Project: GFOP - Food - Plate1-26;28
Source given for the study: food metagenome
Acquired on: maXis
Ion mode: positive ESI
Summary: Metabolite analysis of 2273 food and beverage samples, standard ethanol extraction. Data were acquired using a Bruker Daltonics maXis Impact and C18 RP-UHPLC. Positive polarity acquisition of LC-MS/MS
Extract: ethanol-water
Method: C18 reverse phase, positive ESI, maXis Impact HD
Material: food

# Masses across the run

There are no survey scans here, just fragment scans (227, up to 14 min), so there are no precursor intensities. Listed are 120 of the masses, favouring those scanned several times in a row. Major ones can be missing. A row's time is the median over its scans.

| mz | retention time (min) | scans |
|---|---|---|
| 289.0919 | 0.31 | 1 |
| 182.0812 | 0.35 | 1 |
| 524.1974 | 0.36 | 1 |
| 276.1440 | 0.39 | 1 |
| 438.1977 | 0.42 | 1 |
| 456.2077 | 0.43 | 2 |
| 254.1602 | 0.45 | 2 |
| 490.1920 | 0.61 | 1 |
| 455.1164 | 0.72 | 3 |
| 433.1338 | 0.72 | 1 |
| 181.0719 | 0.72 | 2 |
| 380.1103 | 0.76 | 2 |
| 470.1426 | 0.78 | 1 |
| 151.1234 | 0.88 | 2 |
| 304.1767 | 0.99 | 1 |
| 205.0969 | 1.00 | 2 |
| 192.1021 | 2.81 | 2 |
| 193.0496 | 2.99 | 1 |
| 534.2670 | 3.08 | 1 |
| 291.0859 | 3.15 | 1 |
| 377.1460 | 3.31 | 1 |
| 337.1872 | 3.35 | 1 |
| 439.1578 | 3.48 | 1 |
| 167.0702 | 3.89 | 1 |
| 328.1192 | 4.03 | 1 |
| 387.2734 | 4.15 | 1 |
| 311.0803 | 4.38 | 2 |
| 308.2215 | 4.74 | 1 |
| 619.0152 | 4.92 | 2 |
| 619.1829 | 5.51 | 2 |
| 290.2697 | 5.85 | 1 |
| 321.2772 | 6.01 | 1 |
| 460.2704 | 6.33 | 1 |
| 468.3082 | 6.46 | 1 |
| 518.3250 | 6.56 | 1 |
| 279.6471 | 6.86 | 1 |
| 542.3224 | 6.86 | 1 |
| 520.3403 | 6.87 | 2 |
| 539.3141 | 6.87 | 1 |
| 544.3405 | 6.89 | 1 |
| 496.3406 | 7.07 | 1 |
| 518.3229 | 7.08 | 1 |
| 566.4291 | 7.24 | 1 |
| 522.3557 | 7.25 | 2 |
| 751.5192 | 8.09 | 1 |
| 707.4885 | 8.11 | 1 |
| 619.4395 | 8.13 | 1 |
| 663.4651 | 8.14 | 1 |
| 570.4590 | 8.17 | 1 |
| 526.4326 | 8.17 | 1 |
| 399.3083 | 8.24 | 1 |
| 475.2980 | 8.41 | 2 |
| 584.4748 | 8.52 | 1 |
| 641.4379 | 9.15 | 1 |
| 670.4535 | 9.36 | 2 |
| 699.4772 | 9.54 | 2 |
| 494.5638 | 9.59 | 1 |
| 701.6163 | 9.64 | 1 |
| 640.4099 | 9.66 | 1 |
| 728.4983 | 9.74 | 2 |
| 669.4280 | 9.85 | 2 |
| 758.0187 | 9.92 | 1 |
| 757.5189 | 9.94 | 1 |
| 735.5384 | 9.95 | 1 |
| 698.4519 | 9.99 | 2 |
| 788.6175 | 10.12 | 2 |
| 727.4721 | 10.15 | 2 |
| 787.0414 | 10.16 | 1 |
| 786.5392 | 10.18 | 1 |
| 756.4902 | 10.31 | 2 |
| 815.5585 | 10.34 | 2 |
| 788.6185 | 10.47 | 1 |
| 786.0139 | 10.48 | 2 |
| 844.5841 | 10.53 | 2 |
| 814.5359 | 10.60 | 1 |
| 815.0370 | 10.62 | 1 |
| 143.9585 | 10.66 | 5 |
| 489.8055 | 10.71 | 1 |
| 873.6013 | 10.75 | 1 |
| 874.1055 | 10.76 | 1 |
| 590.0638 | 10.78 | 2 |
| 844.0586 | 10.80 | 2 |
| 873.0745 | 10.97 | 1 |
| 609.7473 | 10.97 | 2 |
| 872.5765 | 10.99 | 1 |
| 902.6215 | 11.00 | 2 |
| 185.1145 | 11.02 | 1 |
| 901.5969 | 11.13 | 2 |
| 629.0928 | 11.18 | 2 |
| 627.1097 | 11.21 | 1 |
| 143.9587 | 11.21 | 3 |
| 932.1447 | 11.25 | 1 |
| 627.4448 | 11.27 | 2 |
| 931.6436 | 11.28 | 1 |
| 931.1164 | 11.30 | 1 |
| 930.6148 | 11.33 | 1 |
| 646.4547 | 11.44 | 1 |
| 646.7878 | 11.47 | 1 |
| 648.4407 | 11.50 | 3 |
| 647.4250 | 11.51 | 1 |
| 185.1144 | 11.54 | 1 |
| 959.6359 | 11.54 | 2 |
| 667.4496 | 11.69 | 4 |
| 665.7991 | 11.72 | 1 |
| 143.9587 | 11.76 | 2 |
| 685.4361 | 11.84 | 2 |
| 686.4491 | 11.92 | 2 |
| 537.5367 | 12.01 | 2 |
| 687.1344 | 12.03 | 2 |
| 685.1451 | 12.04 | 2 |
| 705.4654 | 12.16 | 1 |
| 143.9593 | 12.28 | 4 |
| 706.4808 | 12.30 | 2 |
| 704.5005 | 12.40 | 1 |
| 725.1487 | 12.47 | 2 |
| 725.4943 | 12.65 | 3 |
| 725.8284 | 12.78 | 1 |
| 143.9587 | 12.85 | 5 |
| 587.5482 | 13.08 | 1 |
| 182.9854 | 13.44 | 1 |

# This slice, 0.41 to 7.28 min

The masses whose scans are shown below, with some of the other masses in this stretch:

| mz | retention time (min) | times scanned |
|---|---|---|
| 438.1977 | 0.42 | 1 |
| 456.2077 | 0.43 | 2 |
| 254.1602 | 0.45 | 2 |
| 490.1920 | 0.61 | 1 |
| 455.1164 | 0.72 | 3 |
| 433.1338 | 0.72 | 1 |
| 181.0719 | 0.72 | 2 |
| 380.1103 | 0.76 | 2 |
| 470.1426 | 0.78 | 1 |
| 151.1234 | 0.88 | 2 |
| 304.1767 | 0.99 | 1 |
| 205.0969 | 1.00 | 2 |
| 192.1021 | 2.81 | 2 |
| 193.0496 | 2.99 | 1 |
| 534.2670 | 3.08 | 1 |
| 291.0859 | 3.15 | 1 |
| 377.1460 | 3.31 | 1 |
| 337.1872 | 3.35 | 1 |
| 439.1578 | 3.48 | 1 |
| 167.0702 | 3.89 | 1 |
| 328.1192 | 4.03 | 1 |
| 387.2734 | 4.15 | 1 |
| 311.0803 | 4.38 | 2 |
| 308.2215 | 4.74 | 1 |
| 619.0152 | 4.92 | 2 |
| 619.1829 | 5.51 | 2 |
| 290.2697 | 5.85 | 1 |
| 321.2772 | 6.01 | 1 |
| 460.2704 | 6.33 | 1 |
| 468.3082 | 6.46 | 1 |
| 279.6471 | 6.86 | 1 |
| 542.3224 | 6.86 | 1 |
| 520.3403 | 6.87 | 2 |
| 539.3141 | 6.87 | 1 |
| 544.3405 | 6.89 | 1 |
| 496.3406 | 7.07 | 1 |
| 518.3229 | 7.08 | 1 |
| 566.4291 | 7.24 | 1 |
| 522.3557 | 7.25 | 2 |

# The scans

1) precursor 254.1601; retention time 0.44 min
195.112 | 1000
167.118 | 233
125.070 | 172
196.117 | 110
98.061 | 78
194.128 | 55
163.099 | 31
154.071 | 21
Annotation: Tentatively Verpacamide A, NC(N)=NCCCC1NC(=O)C2CCCN2C1=O or a related isomer (C11H19N5O2, [M+H]+). Estimated probability 0.58. Class: Carboxylic acids and derivatives.
Peak assignments: 195.112: C10H15N2O2+ (CH5N3 lost) | 194.128: C10H16N3O+ (CH4N2O lost) | 167.118: C9H15N2O+ (C2H5N3O lost) | 125.070: C6H9N2O+ | 98.061: C5H8NO+

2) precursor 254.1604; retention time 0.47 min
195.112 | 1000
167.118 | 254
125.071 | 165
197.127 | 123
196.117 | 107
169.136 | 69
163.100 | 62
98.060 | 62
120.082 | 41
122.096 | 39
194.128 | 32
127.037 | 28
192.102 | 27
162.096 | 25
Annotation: Tentatively Verpacamide A, NC(N)=NCCCC1NC(=O)C2CCCN2C1=O or a related isomer (C11H19N5O2, [M+H]+). Estimated probability 0.66. Class: Carboxylic acids and derivatives.
Peak assignments: 197.127: C8H15N5O+• | 195.112: C8H13N5O+• | 167.118: C9H15N2O+ (C2H5N3O lost) | 125.071: C6H9N2O+ | 98.060: C5H8NO+

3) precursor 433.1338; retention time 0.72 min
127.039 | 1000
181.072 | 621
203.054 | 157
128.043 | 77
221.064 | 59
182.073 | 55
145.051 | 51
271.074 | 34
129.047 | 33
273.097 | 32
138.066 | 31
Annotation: Tentatively Licoagroside B, Cc1occc(=O)c1OC1OC(COC(=O)CC(C)(O)CC(=O)O)C(O)C(O)C1O or a related isomer (C18H24O12, [M+H]+). Estimated probability 0.64.
Peak assignments: 181.072: C6H13O6+ | 145.051: C6H9O4+ | 127.039: C6H7O3+
Chance of each structure for C18H24O12 [M+H]+: Licoagroside B, Cc1occc(=O)c1OC1OC(COC(=O)CC(C)(O)CC(=O)O)C(O)C(O)C1O (30%) | not listed (70%)

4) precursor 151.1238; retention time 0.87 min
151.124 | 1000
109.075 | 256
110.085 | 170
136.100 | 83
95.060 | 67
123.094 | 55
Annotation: Composition C9H15N2+; not identified further. A better scan would help confirm this.

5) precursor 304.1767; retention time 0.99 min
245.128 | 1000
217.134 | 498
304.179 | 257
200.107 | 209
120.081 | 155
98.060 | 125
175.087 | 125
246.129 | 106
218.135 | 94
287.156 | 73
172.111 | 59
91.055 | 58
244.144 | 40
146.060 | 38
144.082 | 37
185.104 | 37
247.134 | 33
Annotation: [M+H]+ of C15H21N5O2; probably N=C(N)NCCCC1NC(=O)C(Cc2ccccc2)NC1=O or a near isomer. Estimated probability 0.79. Class: Carboxylic acids and derivatives.
Peak assignments: 304.179: C15H22N5O2+ precursor | 245.128: C14H17N2O2+ (CH5N3 lost) | 217.134: C13H17N2O+ (C2H5N3O lost) | 200.107: C13H14NO+ | 175.087: C10H11N2O+ | 120.081: C8H10N+ | 98.060: C5H8NO+

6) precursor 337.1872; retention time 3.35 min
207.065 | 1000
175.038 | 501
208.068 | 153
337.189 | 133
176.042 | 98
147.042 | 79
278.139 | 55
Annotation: Tentatively Sinapoylagmatine, COc1cc(C=CC(=O)NCCCCN=C(N)N)cc(OC)c1O (C16H24N4O4, [M+H]+). Estimated probability 0.55.
Peak assignments: 337.189: C16H25N4O4+ precursor | 278.139: C15H20NO4+ (CH5N3 lost) | 207.065: C11H11O4+ | 175.038: C10H7O3+
Chance of each structure for C16H24N4O4 [M+H]+: Sinapoylagmatine, COc1cc(C=CC(=O)NCCCCN=C(N)N)cc(OC)c1O (55%) | not listed (45%)

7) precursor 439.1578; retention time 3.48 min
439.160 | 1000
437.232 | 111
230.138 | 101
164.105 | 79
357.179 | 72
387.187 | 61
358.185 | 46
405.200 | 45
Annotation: Best ion formula, uncertain: C19H28NaO10+. Another ion of the same compound would help confirm this.

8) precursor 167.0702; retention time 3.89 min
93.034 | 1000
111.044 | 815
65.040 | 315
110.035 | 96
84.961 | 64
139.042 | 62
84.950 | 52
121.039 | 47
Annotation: [M+H]+ of C9H10O3, probably 3-Ethoxy-4-hydroxybenzaldehyde, CCOc1cc(C=O)ccc1O. Estimated probability 0.81.
Peak assignments: 111.044: C6H7O2+ (C3H4O lost) | 93.034: C6H5O+ (C3H6O2 lost)
Chance of each structure for C9H10O3 [M+H]+: 3-Ethoxy-4-hydroxybenzaldehyde, CCOc1cc(C=O)ccc1O (81%) | not listed (19%)

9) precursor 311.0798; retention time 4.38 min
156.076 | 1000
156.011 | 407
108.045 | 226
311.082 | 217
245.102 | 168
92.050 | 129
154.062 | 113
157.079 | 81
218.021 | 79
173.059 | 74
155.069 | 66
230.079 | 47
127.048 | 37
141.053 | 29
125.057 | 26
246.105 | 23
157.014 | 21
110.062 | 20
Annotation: [M+H]+ of C12H14N4O4S, probably Sulfadimethoxine, COc1cc(NS(=O)(=O)c2ccc(N)cc2)nc(OC)n1. Estimated probability 0.79. Class: Benzene and substituted derivatives.
Peak assignments: 311.082: C12H15N4O4S+ precursor | 245.102: C12H13N4O2+ (H2O2S lost) | 156.076: C6H10N3O2+ | 156.011: C6H6NO2S+ | 154.062: C6H8N3O2+ | 108.045: C6H6NO+ | 92.050: C6H6N+
Chance of each structure for C12H14N4O4S [M+H]+: Sulfadimethoxine, COc1cc(NS(=O)(=O)c2ccc(N)cc2)nc(OC)n1 (79%) | sulphamoprine, COc1cc(OC)nc(NS(=O)(=O)c2ccc(N)cc2)n1 (9%) | Sulfadoxine, COc1ncnc(NS(=O)(=O)c2ccc(N)cc2)c1OC (5%) | not listed (7%)

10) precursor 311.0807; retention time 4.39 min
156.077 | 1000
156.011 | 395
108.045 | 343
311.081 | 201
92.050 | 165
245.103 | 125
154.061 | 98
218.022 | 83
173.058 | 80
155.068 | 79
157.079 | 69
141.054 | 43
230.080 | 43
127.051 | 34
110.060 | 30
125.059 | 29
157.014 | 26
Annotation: [M+H]+ of C12H14N4O4S, probably Sulfadimethoxine, COc1cc(NS(=O)(=O)c2ccc(N)cc2)nc(OC)n1. Estimated probability 0.79.
Peak assignments: 311.081: C12H15N4O4S+ precursor | 245.103: C12H13N4O2+ (H2O2S lost) | 218.022: C6H8N3O4S+ (C6H7N lost) | 156.077: C6H10N3O2+ | 156.011: C6H6NO2S+ | 154.061: C6H8N3O2+ | 108.045: C6H6NO+ | 92.050: C6H6N+
Chance of each structure for C12H14N4O4S [M+H]+: Sulfadimethoxine, COc1cc(NS(=O)(=O)c2ccc(N)cc2)nc(OC)n1 (79%) | sulphamoprine, COc1cc(OC)nc(NS(=O)(=O)c2ccc(N)cc2)n1 (9%) | Sulfadoxine, COc1ncnc(NS(=O)(=O)c2ccc(N)cc2)c1OC (5%) | not listed (7%)

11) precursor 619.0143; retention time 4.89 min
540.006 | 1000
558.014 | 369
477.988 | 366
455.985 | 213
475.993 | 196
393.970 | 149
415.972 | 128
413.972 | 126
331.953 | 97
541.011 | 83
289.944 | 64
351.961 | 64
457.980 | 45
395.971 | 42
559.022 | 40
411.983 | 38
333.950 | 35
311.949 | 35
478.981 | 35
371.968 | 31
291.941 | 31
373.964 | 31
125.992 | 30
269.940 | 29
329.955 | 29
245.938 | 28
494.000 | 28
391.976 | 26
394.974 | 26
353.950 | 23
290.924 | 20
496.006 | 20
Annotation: Likely inorganic or metal-containing ion. Estimated probability 0.80.

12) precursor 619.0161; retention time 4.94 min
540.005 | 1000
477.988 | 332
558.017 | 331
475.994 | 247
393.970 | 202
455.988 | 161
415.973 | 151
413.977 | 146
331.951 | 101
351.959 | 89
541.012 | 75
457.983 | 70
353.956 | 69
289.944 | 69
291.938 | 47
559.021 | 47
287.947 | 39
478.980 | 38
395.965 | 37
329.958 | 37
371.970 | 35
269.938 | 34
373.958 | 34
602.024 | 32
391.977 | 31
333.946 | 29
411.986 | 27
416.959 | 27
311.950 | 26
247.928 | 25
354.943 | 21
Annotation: Likely inorganic or metal-containing ion. Estimated probability 0.80.

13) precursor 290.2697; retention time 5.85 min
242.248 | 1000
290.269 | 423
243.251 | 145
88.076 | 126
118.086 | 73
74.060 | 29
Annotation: Best ion formula, uncertain: C16H36NO3+. Estimated probability 0.50.
Peak assignments: 290.269: C16H36NO3+ precursor | 242.248: C15H32NO+ (CH4O2 lost) | 118.086: C5H12NO2+ | 88.076: C4H10NO+
Chance of each structure for C16H36NO3 [M]+: dodecyl-hydroxy-bis(2-hydroxyethyl)azanium, CCCCCCCCCCCC[N+](O)(CCO)CCO (43%) | not listed (57%)

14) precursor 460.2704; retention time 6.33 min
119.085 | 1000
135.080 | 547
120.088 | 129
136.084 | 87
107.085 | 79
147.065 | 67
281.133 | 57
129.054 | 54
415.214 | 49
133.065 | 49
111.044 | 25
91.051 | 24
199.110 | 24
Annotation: Best ion formula, uncertain: C26H38NO6+. A better scan would help confirm this. Estimated probability 0.70.
Peak assignments: 415.214: C24H31O6+ (C2H7N lost) | 147.065: C6H11O4+ | 135.080: C9H11O+ | 133.065: C9H9O+ | 129.054: C6H9O3+ | 119.085: C9H11+ | 107.085: C8H11+

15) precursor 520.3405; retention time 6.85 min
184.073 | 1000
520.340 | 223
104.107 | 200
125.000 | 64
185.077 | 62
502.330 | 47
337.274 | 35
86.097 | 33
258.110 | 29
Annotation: [M+H]+ of LPC 18:2, C26H50NO7P (rule-based lipid annotation).
Peak assignments: 520.340: C26H51NO7P+ precursor | 502.330: C26H49NO6P+ (H2O lost) | 184.073: C5H15NO4P+ | 125.000: C2H6O4P+ | 104.107: C5H14NO+

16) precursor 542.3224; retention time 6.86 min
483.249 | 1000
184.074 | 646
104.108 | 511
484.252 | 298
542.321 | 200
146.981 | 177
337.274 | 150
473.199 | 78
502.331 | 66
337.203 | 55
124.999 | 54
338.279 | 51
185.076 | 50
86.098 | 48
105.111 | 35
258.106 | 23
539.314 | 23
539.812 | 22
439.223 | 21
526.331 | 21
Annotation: Appears at about the same time as scan 15, and together they fit one molecule, C26H50NO7P, as [M+H]+ there and [M+Na]+ here. Probably LPC 18:2, C26H50NO7P, as [M+Na]+. Estimated probability 0.80.
Peak assignments: 542.321: C26H50NNaO7P+ precursor | 502.331: C26H49NO6P+ (HNaO lost) | 483.249: C23H41NaO7P+ (C3H9N lost) | 337.274: C21H37O3+ | 146.981: C2H5NaO4P+ | 104.108: C5H14NO+

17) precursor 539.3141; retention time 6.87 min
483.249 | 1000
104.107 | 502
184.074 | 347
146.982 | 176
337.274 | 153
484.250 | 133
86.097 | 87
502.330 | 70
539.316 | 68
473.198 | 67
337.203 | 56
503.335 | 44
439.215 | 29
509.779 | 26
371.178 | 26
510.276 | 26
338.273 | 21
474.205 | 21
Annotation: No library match. No confident formula. Fragments with one fitting formula: 104.107 C5H14NO+, 86.097 C5H12N+. Often a marker: 104.107 (choline); isomers are possible.

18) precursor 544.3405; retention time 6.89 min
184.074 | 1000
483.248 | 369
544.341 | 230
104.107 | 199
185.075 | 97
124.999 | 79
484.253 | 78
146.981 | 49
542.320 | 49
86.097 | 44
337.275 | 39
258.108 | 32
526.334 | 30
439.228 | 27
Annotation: Probably LPC 20:4, C28H50NO7P, as [M+H]+. Estimated probability 0.73.
Peak assignments: 544.341: C28H51NO7P+ precursor | 184.074: C5H15NO4P+ | 124.999: C2H6O4P+ | 104.107: C5H14NO+ | 86.097: C5H12N+

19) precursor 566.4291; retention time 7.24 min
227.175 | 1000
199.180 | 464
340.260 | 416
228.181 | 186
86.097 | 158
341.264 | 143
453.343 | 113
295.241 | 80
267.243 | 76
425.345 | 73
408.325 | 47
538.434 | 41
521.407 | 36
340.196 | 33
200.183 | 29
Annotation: C30H56N5O5+; most likely C30H55N5O5 as [M+H]+. No structure assigned. Estimated probability 0.99.
Peak assignments: 538.434: C29H56N5O4+ (CO lost) | 453.343: C24H45N4O4+ | 408.325: C28H42NO+ | 340.260: C18H34N3O3+ | 295.241: C22H31+ | 267.243: C16H31N2O+ | 227.175: C12H23N2O2+ | 199.180: C11H23N2O+ | 86.097: C5H12N+
Chance of each structure for C30H55N5O5 [M+H]+: CC(C)CC1NC(=O)C(CC(C)C)NC(=O)C(CC(C)C)NC(=O)C(CC(C)C)NC(=O)C(CC(C)C)NC1=O (19%) | Viscumamide, CCC(C)C1NC(=O)C(CC(C)C)NC(=O)C(C(C)CC)NC(=O)C(CC(C)C)NC(=O)C(CC(C)C)NC1=O (13%) | Clavatustide C, CCC(C)C1NC(=O)C(CC(C)C)NC(=O)C(CC(C)C)NC(=O)C(CC(C)C)NC(=O)C(C(C)CC)NC1=O (7%) | Cyclo-(L-Ile-Leu-Leu-Leu-Leu), CCC(C)C1NC(=O)C(CC(C)C)NC(=O)C(CC(C)C)NC(=O)C(CC(C)C)NC(=O)C(CC(C)C)NC1=O (7%) | not listed (54%)

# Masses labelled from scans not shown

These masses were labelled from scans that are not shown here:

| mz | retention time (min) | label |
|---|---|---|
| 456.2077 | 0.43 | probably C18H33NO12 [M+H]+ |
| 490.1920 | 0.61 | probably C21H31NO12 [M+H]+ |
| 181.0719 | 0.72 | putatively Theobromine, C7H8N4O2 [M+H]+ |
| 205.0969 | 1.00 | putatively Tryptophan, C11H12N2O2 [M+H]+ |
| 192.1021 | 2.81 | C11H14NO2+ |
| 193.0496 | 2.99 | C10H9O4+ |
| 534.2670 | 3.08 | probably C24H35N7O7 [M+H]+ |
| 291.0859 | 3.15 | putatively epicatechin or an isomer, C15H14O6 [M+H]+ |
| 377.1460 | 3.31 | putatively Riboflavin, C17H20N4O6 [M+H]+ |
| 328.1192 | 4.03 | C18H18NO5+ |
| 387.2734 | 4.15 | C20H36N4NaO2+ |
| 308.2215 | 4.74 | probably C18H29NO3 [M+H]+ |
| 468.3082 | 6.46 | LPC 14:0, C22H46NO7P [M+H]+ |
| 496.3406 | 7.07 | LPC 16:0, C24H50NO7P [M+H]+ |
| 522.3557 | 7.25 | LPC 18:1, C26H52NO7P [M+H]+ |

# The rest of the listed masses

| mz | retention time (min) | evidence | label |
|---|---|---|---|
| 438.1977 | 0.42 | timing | probably [M+H-H2O]+ of the molecule that gives 456.2077 (C18H33NO12) |
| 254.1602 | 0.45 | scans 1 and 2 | tentatively Verpacamide A or an isomer, C11H19N5O2 [M+H]+ |
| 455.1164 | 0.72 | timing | probably [M+Na]+ of the molecule that gives 433.1338 (tentatively Licoagroside B or an isomer) |
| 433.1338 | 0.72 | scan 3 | tentatively Licoagroside B or an isomer, C18H24O12 [M+H]+ |
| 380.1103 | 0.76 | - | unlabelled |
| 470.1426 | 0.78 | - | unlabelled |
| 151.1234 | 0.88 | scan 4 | probably C9H15N2+ |
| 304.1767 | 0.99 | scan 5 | likely N=C(N)NCCCC1NC(=O)C(Cc2ccccc2)NC1=O or an isomer, C15H21N5O2 [M+H]+ |
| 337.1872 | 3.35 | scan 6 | tentatively Sinapoylagmatine, C16H24N4O4 [M+H]+ |
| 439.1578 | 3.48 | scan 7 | tentatively C19H28NaO10+ |
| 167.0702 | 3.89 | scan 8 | likely 3-Ethoxy-4-hydroxybenzaldehyde, C9H10O3 [M+H]+ |
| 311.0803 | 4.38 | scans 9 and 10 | likely Sulfadimethoxine, C12H14N4O4S [M+H]+, often an added standard |
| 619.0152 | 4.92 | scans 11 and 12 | probably an inorganic or metal-containing ion |
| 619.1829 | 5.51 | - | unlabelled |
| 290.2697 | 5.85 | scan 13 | tentatively C16H36NO3+ |
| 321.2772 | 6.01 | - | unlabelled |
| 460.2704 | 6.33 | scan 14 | tentatively C26H38NO6+ |
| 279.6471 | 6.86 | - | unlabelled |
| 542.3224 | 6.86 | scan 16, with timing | probably [M+Na]+ of the molecule that gives 520.3403 (LPC 18:2) |
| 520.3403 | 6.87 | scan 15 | LPC 18:2, C26H50NO7P [M+H]+ |
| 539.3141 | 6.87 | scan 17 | unlabelled |
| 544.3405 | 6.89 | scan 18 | likely LPC 20:4, C28H50NO7P [M+H]+ |
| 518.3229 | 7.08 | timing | probably [M+Na]+ of the molecule that gives 496.3406 (LPC 16:0) |
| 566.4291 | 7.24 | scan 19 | probably C30H55N5O5 [M+H]+ |

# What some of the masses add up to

- At 0.43 min, 2 masses probably come from one molecule, C18H33NO12: 456.2077 [M+H]+ and 438.1977 [M+H-H2O]+.
- At 0.72 min, 2 masses probably come from one molecule, tentatively Licoagroside B or an isomer (C18H24O12): 433.1338 [M+H]+ and 455.1164 [M+Na]+.
- At 6.87 min, 2 masses probably come from one molecule, LPC 18:2 (C26H50NO7P): 520.3403 [M+H]+ and 542.3224 [M+Na]+.
- At 7.07 min, 2 masses probably come from one molecule, LPC 16:0 (C24H50NO7P): 496.3406 [M+H]+ and 518.3229 [M+Na]+.